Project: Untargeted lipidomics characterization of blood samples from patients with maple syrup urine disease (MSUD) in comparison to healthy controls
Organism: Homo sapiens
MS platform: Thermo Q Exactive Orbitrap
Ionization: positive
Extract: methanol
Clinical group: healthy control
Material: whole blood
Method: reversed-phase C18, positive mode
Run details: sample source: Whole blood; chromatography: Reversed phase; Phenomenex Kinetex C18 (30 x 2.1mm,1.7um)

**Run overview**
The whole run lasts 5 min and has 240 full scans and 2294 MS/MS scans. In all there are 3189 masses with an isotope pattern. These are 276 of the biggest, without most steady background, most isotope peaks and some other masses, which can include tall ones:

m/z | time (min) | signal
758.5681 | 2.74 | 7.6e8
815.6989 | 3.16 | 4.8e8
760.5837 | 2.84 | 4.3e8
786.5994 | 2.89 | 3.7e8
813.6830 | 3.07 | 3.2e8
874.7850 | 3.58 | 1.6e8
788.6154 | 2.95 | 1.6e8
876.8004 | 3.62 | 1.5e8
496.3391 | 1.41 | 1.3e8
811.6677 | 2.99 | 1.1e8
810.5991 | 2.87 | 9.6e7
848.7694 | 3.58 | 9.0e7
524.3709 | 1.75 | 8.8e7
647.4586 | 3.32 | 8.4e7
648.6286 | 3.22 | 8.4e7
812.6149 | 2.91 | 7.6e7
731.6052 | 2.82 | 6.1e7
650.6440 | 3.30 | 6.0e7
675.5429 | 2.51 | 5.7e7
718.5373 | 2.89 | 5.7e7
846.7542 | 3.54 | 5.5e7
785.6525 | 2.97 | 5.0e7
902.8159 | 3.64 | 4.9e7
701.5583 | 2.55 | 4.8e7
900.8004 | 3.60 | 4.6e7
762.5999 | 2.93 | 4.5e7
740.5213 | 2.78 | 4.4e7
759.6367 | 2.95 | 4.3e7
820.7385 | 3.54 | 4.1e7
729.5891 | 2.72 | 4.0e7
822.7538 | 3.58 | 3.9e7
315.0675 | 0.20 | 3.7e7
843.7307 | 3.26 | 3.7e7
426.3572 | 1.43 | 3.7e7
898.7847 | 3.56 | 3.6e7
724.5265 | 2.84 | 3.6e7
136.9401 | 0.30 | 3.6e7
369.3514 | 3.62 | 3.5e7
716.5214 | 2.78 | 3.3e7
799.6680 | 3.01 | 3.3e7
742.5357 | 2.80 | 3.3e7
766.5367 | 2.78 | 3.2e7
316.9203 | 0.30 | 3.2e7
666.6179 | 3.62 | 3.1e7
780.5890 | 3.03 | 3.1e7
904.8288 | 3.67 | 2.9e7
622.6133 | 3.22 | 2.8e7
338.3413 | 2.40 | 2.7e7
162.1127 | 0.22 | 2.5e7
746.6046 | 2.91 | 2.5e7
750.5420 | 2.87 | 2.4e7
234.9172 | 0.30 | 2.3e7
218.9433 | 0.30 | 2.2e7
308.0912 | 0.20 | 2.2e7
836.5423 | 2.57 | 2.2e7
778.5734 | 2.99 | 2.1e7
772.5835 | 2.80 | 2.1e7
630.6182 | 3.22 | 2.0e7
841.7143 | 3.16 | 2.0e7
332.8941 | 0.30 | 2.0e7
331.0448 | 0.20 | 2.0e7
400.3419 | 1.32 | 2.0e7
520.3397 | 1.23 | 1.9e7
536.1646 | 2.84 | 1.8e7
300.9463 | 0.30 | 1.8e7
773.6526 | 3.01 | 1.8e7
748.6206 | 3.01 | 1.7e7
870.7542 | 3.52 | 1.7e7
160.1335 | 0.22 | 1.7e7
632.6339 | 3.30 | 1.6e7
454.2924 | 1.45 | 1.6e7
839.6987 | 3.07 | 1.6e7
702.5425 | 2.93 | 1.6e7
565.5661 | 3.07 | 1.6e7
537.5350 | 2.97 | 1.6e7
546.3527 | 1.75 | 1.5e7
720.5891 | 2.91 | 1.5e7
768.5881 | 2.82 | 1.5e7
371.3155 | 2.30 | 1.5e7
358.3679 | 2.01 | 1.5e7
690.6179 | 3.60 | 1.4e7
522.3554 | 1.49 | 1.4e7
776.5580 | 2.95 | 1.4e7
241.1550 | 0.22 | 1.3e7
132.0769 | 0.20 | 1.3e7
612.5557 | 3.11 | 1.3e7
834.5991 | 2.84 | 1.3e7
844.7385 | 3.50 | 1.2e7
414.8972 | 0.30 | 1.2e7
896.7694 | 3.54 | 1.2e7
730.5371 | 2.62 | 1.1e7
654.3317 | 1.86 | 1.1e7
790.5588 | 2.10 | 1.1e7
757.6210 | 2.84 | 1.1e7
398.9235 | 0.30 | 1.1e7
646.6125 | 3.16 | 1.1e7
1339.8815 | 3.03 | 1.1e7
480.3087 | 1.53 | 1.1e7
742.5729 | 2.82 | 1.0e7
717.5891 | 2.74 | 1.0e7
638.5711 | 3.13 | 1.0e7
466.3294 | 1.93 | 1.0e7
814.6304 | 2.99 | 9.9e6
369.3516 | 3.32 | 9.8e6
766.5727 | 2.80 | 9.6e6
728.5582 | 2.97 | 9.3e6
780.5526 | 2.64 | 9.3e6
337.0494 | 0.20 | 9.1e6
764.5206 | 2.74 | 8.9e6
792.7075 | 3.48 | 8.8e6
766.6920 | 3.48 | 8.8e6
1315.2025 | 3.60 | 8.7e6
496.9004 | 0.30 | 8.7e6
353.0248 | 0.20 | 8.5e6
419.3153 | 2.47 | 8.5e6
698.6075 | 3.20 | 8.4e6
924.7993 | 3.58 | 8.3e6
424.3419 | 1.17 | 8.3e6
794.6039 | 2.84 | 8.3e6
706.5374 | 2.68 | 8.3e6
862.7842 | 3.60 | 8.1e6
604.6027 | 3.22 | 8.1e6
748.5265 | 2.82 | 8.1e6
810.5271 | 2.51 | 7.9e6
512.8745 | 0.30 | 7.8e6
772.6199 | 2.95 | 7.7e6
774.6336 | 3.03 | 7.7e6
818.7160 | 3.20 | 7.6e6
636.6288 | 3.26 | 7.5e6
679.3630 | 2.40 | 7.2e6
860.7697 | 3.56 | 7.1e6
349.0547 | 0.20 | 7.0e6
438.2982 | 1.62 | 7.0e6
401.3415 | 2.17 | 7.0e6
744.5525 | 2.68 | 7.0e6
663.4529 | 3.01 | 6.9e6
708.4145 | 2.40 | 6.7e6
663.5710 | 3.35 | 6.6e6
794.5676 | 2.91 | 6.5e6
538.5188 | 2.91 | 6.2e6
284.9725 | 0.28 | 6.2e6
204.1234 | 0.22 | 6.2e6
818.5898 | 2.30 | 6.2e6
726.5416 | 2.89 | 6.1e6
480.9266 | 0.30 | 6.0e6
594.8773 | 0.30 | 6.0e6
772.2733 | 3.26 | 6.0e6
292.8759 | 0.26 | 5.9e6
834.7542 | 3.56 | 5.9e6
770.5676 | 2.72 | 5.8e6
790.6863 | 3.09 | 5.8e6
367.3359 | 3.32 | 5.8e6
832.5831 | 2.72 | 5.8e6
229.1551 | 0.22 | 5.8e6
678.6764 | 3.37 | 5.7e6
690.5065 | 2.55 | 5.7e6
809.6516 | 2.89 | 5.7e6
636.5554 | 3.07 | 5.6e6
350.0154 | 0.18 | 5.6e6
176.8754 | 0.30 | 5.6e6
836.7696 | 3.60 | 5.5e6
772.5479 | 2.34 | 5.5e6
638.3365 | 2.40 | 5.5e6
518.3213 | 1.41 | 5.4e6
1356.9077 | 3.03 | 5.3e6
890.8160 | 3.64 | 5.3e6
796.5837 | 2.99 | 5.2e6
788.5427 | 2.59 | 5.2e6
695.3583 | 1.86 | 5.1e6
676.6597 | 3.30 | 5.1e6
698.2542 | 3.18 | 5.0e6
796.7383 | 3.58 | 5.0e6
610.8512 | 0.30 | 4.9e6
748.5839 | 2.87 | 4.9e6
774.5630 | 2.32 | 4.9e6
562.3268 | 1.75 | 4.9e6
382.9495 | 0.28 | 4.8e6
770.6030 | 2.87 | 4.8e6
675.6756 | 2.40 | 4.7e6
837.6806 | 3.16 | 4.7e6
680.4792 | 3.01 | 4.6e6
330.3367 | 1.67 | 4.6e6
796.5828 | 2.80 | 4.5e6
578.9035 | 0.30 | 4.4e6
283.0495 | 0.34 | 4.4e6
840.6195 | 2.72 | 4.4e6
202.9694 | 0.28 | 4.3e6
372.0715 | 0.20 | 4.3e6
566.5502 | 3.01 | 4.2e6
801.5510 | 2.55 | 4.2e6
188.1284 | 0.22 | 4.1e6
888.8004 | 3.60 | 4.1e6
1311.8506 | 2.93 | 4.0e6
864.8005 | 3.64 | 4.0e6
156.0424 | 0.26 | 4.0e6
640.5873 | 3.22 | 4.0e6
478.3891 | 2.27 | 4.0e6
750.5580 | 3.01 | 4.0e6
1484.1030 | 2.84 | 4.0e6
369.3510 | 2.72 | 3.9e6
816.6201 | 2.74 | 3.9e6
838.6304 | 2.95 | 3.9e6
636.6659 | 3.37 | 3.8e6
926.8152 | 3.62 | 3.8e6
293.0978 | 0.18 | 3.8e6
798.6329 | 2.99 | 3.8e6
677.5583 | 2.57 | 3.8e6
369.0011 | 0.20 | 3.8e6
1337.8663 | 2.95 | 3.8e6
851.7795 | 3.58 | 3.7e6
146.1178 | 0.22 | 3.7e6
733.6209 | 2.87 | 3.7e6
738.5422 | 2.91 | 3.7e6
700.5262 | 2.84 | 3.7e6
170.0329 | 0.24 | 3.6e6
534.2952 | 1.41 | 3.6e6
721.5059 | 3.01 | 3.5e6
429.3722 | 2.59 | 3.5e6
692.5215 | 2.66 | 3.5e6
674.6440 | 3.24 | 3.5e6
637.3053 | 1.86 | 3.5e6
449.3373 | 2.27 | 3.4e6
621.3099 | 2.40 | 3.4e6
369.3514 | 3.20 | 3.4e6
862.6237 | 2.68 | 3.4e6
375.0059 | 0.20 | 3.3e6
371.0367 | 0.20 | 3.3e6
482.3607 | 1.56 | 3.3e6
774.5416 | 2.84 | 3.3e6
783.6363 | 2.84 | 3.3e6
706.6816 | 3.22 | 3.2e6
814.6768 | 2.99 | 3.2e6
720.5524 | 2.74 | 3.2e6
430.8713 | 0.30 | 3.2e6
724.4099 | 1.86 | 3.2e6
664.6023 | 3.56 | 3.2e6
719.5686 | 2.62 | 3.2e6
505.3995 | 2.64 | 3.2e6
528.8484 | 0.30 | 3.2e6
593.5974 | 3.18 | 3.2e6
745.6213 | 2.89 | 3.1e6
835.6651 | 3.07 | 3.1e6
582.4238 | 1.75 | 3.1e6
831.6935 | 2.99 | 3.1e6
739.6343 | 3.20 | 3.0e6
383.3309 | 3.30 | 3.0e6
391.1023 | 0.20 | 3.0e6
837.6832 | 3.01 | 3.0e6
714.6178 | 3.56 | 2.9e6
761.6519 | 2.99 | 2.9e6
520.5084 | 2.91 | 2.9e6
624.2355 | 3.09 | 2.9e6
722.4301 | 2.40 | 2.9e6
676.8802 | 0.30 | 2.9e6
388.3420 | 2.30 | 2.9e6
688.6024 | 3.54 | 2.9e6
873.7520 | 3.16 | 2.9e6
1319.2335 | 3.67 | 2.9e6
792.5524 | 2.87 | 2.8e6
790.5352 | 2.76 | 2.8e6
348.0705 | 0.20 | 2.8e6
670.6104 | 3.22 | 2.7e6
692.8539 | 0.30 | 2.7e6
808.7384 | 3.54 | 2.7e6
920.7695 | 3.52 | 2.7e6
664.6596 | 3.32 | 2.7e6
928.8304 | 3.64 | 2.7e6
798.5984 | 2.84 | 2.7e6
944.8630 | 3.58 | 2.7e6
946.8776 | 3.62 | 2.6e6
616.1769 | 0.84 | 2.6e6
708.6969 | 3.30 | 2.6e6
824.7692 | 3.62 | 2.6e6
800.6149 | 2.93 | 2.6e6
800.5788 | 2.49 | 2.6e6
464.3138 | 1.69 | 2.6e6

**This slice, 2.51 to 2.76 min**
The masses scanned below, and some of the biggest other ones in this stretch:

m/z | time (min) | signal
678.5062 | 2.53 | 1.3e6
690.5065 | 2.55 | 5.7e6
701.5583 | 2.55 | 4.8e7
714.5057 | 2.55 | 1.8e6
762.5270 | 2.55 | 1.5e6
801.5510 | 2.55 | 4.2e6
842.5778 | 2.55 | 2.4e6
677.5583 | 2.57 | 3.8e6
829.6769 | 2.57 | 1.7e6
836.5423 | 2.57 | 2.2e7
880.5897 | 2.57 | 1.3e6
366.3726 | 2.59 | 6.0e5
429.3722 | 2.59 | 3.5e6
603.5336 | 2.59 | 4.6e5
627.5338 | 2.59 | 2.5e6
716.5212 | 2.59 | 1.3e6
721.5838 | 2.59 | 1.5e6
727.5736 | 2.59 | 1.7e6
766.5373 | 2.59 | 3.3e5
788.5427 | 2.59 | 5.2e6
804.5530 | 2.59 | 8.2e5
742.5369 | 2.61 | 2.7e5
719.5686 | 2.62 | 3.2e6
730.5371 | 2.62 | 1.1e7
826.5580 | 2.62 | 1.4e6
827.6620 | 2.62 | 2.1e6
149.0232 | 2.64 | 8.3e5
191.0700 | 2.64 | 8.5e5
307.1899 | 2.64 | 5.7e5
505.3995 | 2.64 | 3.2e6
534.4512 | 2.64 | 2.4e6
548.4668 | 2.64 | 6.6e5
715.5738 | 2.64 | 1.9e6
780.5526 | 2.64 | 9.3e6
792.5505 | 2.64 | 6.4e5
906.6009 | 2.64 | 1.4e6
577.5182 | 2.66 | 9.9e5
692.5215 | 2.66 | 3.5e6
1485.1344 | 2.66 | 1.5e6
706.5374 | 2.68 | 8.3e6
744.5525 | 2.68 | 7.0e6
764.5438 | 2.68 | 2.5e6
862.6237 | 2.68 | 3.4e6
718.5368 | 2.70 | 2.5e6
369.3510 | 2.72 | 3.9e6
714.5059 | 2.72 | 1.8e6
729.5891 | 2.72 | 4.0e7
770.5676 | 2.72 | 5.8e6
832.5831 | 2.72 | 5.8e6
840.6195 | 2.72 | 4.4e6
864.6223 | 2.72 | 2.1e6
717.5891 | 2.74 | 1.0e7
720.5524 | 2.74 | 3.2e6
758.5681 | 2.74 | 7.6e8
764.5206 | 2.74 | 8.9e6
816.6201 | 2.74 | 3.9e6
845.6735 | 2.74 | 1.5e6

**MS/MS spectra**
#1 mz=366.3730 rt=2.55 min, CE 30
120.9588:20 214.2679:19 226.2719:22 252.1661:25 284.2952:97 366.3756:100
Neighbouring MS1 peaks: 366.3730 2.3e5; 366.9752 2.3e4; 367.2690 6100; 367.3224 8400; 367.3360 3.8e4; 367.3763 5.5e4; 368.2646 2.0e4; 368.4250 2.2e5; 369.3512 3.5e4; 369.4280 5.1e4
The ion is C24H48NO+.

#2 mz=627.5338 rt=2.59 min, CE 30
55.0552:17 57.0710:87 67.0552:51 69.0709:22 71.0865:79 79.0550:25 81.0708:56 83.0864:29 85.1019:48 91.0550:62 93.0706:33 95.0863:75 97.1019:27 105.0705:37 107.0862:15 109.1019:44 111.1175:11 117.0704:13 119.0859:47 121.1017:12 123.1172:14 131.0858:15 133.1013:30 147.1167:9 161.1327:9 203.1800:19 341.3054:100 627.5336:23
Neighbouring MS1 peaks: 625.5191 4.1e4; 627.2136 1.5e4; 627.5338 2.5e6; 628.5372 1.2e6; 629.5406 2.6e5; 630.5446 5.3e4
Ion formula probably C41H71O4+. Confidence 0.51.
Assigned peaks: 55.0552 C4H7+; 57.0710 C4H9+; 67.0552 C5H7+; 69.0709 C5H9+; 71.0865 C5H11+; 79.0550 C6H7+; 81.0708 C6H9+; 83.0864 C6H11+; 85.1019 C6H13+; 91.0550 C7H7+; 93.0706 C7H9+; 95.0863 C7H11+; 97.1019 C7H13+; 105.0705 C8H9+; 107.0862 C8H11+; 109.1019 C8H13+; 111.1175 C8H15+; 117.0704 C9H9+; 119.0859 C9H11+; 121.1017 C9H13+; 123.1172 C9H15+; 131.0858 C10H11+; 133.1013 C10H13+; 161.1327 C12H17+; 203.1800 C15H23+; 627.5336 C41H71O4+ (precursor)

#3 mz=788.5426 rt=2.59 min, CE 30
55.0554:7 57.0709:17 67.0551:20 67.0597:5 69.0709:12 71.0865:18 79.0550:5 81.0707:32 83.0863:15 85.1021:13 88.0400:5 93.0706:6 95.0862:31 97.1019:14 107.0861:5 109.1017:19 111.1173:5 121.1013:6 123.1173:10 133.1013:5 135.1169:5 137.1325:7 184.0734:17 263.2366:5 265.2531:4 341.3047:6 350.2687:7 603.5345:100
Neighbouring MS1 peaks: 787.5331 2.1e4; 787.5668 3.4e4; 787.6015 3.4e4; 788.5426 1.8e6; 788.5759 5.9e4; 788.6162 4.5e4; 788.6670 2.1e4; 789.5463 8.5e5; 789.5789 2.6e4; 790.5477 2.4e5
[M+H]+ of PS 36:2, C42H78NO10P (rule-based lipid annotation). Sum composition; the individual chains are not resolved.
Assigned peaks: 55.0554 C4H7+; 57.0709 C4H9+; 67.0551 C5H7+; 69.0709 C5H9+; 71.0865 C5H11+; 79.0550 C6H7+; 81.0707 C6H9+; 83.0863 C6H11+; 85.1021 C6H13+; 88.0400 C3H6NO2+; 93.0706 C7H9+; 95.0862 C7H11+; 97.1019 C7H13+; 107.0861 C8H11+; 109.1017 C8H13+; 111.1173 C8H15+; 121.1013 C9H13+; 123.1173 C9H15+; 133.1013 C10H13+; 135.1169 C10H15+; 137.1325 C10H17+

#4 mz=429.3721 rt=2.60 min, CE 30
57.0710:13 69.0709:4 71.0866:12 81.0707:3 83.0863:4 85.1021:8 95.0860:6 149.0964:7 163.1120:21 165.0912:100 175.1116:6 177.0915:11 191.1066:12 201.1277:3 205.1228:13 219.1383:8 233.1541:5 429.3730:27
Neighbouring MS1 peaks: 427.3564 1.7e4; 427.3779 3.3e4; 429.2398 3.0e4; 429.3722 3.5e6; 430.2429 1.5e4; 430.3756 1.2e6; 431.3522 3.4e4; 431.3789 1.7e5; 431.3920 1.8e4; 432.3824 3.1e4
The ion is C29H49O2+. Confidence 0.99. Class: Prenol lipids.
Assigned peaks: 57.0710 C4H9+; 69.0709 C5H9+; 71.0866 C5H11+; 85.1021 C6H13+; 95.0860 C7H11+; 149.0964 C10H13O+; 163.1120 C11H15O+; 165.0912 C10H13O2+; 177.0915 C11H13O2+; 205.1228 C13H17O2+; 219.1383 C14H19O2+; 233.1541 C15H21O2+; 429.3730 C29H49O2+ (precursor)
Structure candidates, most likely first: Cc1c(C)c2c(c(C)c1O)C=CC(C)(CCCC(C)CCCC(C)CCCC(C)C)O2 as [M+H]+ (0.12); Tocopherylquinone, CC1=C(C)C(=O)C(CCC(C)(O)CCCC(C)CCCC(C)CCCC(C)C)=C(C)C1=O as [M+H-H2O]+ (0.09); Cc1c(C)c2c(c(C)c1O)CCC(C)(CCCC(C)CCCC(C)CCCC(C)(C)O)O2 as [M+H-H2O]+ (0.04); 13-hydroxy-alpha-tocopherol, Cc1c(C)c2c(c(C)c1O)CCC(C)(CCCC(C)CCCC(C)CCCC(C)CO)O2 as [M+H-H2O]+ (0.03); none of these (0.72)

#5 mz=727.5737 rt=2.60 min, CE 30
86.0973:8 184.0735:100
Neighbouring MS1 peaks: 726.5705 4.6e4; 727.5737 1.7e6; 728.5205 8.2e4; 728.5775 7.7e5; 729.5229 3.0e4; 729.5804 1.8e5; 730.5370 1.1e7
C41H80N2O6P+; most likely C41H79N2O6P as [M+H]+. No structure assigned. Confidence 0.99. Class: Sphingolipids.
Assigned peaks: 86.0973 C5H12N+; 184.0735 C5H15NO4P+

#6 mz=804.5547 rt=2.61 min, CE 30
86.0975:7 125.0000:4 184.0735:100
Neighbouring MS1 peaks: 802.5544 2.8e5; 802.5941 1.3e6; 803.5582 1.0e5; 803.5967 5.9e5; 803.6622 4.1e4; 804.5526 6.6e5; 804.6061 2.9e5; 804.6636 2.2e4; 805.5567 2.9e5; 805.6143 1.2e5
phosphatidylcholine; PC 38:7; C46H78NO8P; [M+H]+.
Assigned peaks: 86.0975 C5H12N+; 125.0000 C2H6O4P+; 184.0735 C5H15NO4P+

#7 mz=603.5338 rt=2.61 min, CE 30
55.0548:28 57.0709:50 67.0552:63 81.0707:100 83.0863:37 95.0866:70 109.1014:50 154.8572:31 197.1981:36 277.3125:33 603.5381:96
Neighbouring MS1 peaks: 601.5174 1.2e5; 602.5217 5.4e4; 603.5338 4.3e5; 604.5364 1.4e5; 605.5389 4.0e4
Ion formula probably C39H71O4+.
Assigned peaks: 55.0548 C4H7+; 57.0709 C4H9+; 67.0552 C5H7+; 81.0707 C6H9+; 83.0863 C6H11+; 95.0866 C7H11+; 109.1014 C8H13+; 603.5381 C39H71O4+ (precursor)

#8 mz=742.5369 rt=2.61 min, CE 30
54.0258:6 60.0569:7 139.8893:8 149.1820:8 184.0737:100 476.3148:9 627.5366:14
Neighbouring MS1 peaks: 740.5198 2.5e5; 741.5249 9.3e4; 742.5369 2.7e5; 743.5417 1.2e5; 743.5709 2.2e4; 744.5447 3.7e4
Ion formula probably C41H77NO8P+. Confidence 0.80. Class: Glycerophospholipids.
Assigned peaks: 184.0737 C5H15NO4P+; 476.3148 C24H47NO6P+

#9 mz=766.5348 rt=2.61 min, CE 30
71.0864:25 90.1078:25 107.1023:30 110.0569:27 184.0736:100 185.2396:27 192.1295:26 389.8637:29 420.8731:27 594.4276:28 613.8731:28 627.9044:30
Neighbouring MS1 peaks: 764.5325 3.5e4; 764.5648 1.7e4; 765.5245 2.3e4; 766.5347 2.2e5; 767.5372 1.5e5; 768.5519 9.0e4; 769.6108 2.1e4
Level 4: C43H77NO8P+.
Assigned peaks: 71.0864 C5H11+; 184.0736 C5H15NO4P+

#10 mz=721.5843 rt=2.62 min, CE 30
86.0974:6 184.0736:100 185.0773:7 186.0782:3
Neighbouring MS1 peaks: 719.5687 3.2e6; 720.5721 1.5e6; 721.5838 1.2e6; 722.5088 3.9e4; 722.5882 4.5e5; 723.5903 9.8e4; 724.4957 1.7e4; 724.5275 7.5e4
C39H82N2O7P+; most likely C39H81N2O7P as [M+H]+. No structure assigned. Confidence 0.74.
Assigned peaks: 86.0974 C5H12N+; 184.0736 C5H15NO4P+

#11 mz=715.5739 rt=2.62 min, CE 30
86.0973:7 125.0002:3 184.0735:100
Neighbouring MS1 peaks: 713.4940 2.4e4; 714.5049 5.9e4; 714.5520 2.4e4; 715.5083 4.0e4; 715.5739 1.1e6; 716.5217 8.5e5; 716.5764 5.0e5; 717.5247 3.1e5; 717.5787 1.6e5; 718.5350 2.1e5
Lipid: SM 35:2;O2 (C40H79N2O6P, [M+H]+). Sum composition; the individual chains are not resolved.
Assigned peaks: 86.0973 C5H12N+; 184.0735 C5H15NO4P+

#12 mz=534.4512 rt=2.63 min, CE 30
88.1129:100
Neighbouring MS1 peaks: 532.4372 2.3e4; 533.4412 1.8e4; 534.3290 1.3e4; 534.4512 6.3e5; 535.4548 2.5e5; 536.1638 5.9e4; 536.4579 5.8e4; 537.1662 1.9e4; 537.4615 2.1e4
Ion formula probably C33H60NO4+. A better scan would help confirm this. Confidence 0.80.
Assigned peaks: 88.1129 C5H14N+

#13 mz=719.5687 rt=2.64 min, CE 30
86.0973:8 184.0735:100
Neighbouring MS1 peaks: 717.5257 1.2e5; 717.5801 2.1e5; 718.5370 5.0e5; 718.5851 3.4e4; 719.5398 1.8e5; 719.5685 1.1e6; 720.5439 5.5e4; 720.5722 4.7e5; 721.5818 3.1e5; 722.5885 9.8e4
C39H80N2O7P+; most likely C39H79N2O7P as [M+H]+. No structure assigned. Confidence 0.91.
Assigned peaks: 86.0973 C5H12N+; 184.0735 C5H15NO4P+

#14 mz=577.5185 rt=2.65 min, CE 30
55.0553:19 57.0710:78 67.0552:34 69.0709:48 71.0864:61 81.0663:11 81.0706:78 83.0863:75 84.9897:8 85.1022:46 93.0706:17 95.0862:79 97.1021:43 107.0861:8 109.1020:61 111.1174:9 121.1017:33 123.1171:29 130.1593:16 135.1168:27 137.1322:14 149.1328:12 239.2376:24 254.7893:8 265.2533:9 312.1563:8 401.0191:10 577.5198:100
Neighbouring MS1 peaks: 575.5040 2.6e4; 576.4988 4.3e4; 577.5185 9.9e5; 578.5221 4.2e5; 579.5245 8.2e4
The ion is C37H69O4+. Confidence 1.00. Class: Glycerolipids.
Assigned peaks: 55.0553 C4H7+; 57.0710 C4H9+; 67.0552 C5H7+; 69.0709 C5H9+; 71.0864 C5H11+; 81.0706 C6H9+; 83.0863 C6H11+; 85.1022 C6H13+; 93.0706 C7H9+; 95.0862 C7H11+; 97.1021 C7H13+; 107.0861 C8H11+; 109.1020 C8H13+; 111.1174 C8H15+; 121.1017 C9H13+; 123.1171 C9H15+; 135.1168 C10H15+; 149.1328 C11H17+; 239.2376 C16H31O+; 265.2533 C18H33O+; 577.5198 C37H69O4+ (precursor)

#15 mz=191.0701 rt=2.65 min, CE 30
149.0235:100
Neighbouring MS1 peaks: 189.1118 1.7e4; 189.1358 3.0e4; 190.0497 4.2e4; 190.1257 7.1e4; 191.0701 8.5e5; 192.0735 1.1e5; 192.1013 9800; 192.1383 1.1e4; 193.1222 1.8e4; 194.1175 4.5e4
The ion is C11H11O3+. Confidence 0.99.
Assigned peaks: 149.0235 C8H5O3+
Structure candidates for C11H12O4 [M+H-H2O]+, most likely first: 2-propoxycarbonylbenzoic acid, CCCOC(=O)c1ccccc1C(=O)O (0.40); none of these (0.60)

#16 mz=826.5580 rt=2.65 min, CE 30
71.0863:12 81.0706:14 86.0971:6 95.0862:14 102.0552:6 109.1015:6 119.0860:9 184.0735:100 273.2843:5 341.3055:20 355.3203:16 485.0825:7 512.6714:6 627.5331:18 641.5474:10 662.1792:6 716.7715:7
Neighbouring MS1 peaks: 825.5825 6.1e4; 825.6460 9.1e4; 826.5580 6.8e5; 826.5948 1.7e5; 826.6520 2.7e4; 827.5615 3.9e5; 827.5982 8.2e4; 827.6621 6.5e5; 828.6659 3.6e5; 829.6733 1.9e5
C45H81NO10P+; most likely C45H80NO10P as [M+H]+. No structure assigned. Confidence 0.86. Class: Glycerophospholipids. A better scan would help confirm this.
Assigned peaks: 71.0863 C5H11+; 81.0706 C6H9+; 86.0971 C5H12N+; 95.0862 C7H11+; 102.0552 C4H8NO2+; 109.1015 C8H13+; 119.0860 C9H11+; 184.0735 C5H15NO4P+

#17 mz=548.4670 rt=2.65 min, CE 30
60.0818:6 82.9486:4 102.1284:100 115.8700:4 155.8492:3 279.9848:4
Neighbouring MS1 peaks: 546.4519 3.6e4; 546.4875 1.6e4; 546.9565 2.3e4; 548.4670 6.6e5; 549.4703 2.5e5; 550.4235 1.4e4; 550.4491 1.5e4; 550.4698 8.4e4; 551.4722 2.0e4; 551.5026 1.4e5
Formula candidates: C34H62NO4+ 0.48.

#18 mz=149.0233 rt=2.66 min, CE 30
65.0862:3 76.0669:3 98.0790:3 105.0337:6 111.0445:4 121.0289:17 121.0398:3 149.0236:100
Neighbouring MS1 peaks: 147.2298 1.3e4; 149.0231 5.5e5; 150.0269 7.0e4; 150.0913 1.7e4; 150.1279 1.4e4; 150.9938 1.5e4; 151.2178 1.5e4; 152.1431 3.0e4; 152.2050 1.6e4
Appears at about the same time as scan 15, which has this ion among its fragments, so it may be a piece formed before the scan. From this scan alone: The ion is C8H5O3+. Confidence 1.00. Class: Benzofurans.
Assigned peaks: 105.0337 C7H5O+; 121.0289 C7H5O2+; 149.0236 C8H5O3+ (precursor)

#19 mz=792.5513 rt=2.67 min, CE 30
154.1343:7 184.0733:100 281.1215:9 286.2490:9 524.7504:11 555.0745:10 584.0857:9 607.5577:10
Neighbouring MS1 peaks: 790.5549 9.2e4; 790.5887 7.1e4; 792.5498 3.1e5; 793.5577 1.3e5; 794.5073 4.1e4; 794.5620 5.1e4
The ion is C43H80NNaO8P+. Confidence 0.98. Class: Glycerophospholipids. Another ion of the same compound would help confirm this.

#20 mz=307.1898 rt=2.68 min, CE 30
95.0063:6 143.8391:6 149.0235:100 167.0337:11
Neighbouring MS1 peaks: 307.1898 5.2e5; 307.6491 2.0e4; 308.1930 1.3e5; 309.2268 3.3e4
Ion formula probably C18H27O4+. Confidence 0.77. Class: Benzene and substituted derivatives.
Assigned peaks: 149.0235 C8H5O3+

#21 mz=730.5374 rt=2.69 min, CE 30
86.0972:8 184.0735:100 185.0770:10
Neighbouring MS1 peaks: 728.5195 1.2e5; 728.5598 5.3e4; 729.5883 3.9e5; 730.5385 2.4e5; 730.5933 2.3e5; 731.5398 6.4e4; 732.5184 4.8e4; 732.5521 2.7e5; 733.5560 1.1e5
[M+H]+ of PC 32:2, C40H76NO8P (rule-based lipid annotation).
Assigned peaks: 86.0972 C5H12N+; 184.0735 C5H15NO4P+

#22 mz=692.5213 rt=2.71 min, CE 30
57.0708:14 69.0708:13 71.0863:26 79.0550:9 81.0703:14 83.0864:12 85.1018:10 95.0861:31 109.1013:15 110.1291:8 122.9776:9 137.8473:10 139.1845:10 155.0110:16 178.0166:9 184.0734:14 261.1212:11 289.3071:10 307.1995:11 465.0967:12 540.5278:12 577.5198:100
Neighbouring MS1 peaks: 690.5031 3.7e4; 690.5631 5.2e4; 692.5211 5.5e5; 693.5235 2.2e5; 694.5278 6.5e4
The ion is C37H75NO8P+.

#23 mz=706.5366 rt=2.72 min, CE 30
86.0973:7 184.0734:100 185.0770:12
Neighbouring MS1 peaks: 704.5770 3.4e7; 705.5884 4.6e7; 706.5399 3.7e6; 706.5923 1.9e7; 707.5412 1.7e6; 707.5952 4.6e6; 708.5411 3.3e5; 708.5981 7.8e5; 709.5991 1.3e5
The ion is C38H77NO8P+. Confidence 1.00. Class: Glycerophospholipids.
Assigned peaks: 86.0973 C5H12N+

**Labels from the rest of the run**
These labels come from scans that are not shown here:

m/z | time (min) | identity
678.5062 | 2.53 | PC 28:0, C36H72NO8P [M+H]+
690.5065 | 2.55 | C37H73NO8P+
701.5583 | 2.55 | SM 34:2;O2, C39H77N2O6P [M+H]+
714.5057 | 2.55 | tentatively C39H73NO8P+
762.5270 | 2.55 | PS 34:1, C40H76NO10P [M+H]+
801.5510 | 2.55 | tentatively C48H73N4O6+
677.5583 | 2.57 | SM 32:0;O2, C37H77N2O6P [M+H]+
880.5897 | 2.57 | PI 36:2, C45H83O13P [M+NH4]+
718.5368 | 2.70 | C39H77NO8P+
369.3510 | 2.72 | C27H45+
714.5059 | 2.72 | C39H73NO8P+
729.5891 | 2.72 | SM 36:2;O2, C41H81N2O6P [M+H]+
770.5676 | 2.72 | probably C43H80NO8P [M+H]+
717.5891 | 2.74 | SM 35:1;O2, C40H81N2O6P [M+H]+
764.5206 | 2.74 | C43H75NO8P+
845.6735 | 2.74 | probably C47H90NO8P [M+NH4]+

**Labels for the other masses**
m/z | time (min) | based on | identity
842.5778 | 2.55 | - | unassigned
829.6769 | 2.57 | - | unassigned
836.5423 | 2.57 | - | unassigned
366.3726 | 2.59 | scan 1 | probably C24H48NO+
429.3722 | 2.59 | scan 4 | C29H49O2+
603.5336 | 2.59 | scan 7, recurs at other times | tentatively C39H71O4+ (perhaps background, or a peak's tail)
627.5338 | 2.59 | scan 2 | tentatively C41H71O4+
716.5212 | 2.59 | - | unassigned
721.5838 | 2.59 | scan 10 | probably C39H81N2O7P [M+H]+
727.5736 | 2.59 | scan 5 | probably C41H79N2O6P [M+H]+
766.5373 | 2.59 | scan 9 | C43H77NO8P+
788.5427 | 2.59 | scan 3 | PS 36:2, C42H78NO10P [M+H]+
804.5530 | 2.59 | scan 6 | PC 38:7, C46H78NO8P [M+H]+
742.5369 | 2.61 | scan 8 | tentatively C41H77NO8P+
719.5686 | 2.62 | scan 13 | probably C39H79N2O7P [M+H]+
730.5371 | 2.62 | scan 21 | PC 32:2, C40H76NO8P [M+H]+
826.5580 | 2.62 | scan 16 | probably C45H80NO10P [M+H]+
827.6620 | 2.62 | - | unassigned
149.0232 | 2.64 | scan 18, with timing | C8H5O3+, probably an in-source fragment of the molecule that gives 307.1899 (tentatively C18H27O4+)
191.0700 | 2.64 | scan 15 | C11H11O3+
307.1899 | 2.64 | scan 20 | tentatively C18H27O4+
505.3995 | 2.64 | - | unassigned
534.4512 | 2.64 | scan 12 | tentatively C33H60NO4+
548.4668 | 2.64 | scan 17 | unassigned
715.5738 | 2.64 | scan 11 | SM 35:2;O2, C40H79N2O6P [M+H]+
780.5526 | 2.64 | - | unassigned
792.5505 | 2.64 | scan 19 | probably C43H80NNaO8P+
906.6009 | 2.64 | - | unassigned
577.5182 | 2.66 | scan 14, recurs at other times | C37H69O4+ (perhaps background, or a peak's tail)
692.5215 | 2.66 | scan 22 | probably C37H75NO8P+
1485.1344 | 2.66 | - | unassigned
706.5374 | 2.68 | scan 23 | C38H77NO8P+
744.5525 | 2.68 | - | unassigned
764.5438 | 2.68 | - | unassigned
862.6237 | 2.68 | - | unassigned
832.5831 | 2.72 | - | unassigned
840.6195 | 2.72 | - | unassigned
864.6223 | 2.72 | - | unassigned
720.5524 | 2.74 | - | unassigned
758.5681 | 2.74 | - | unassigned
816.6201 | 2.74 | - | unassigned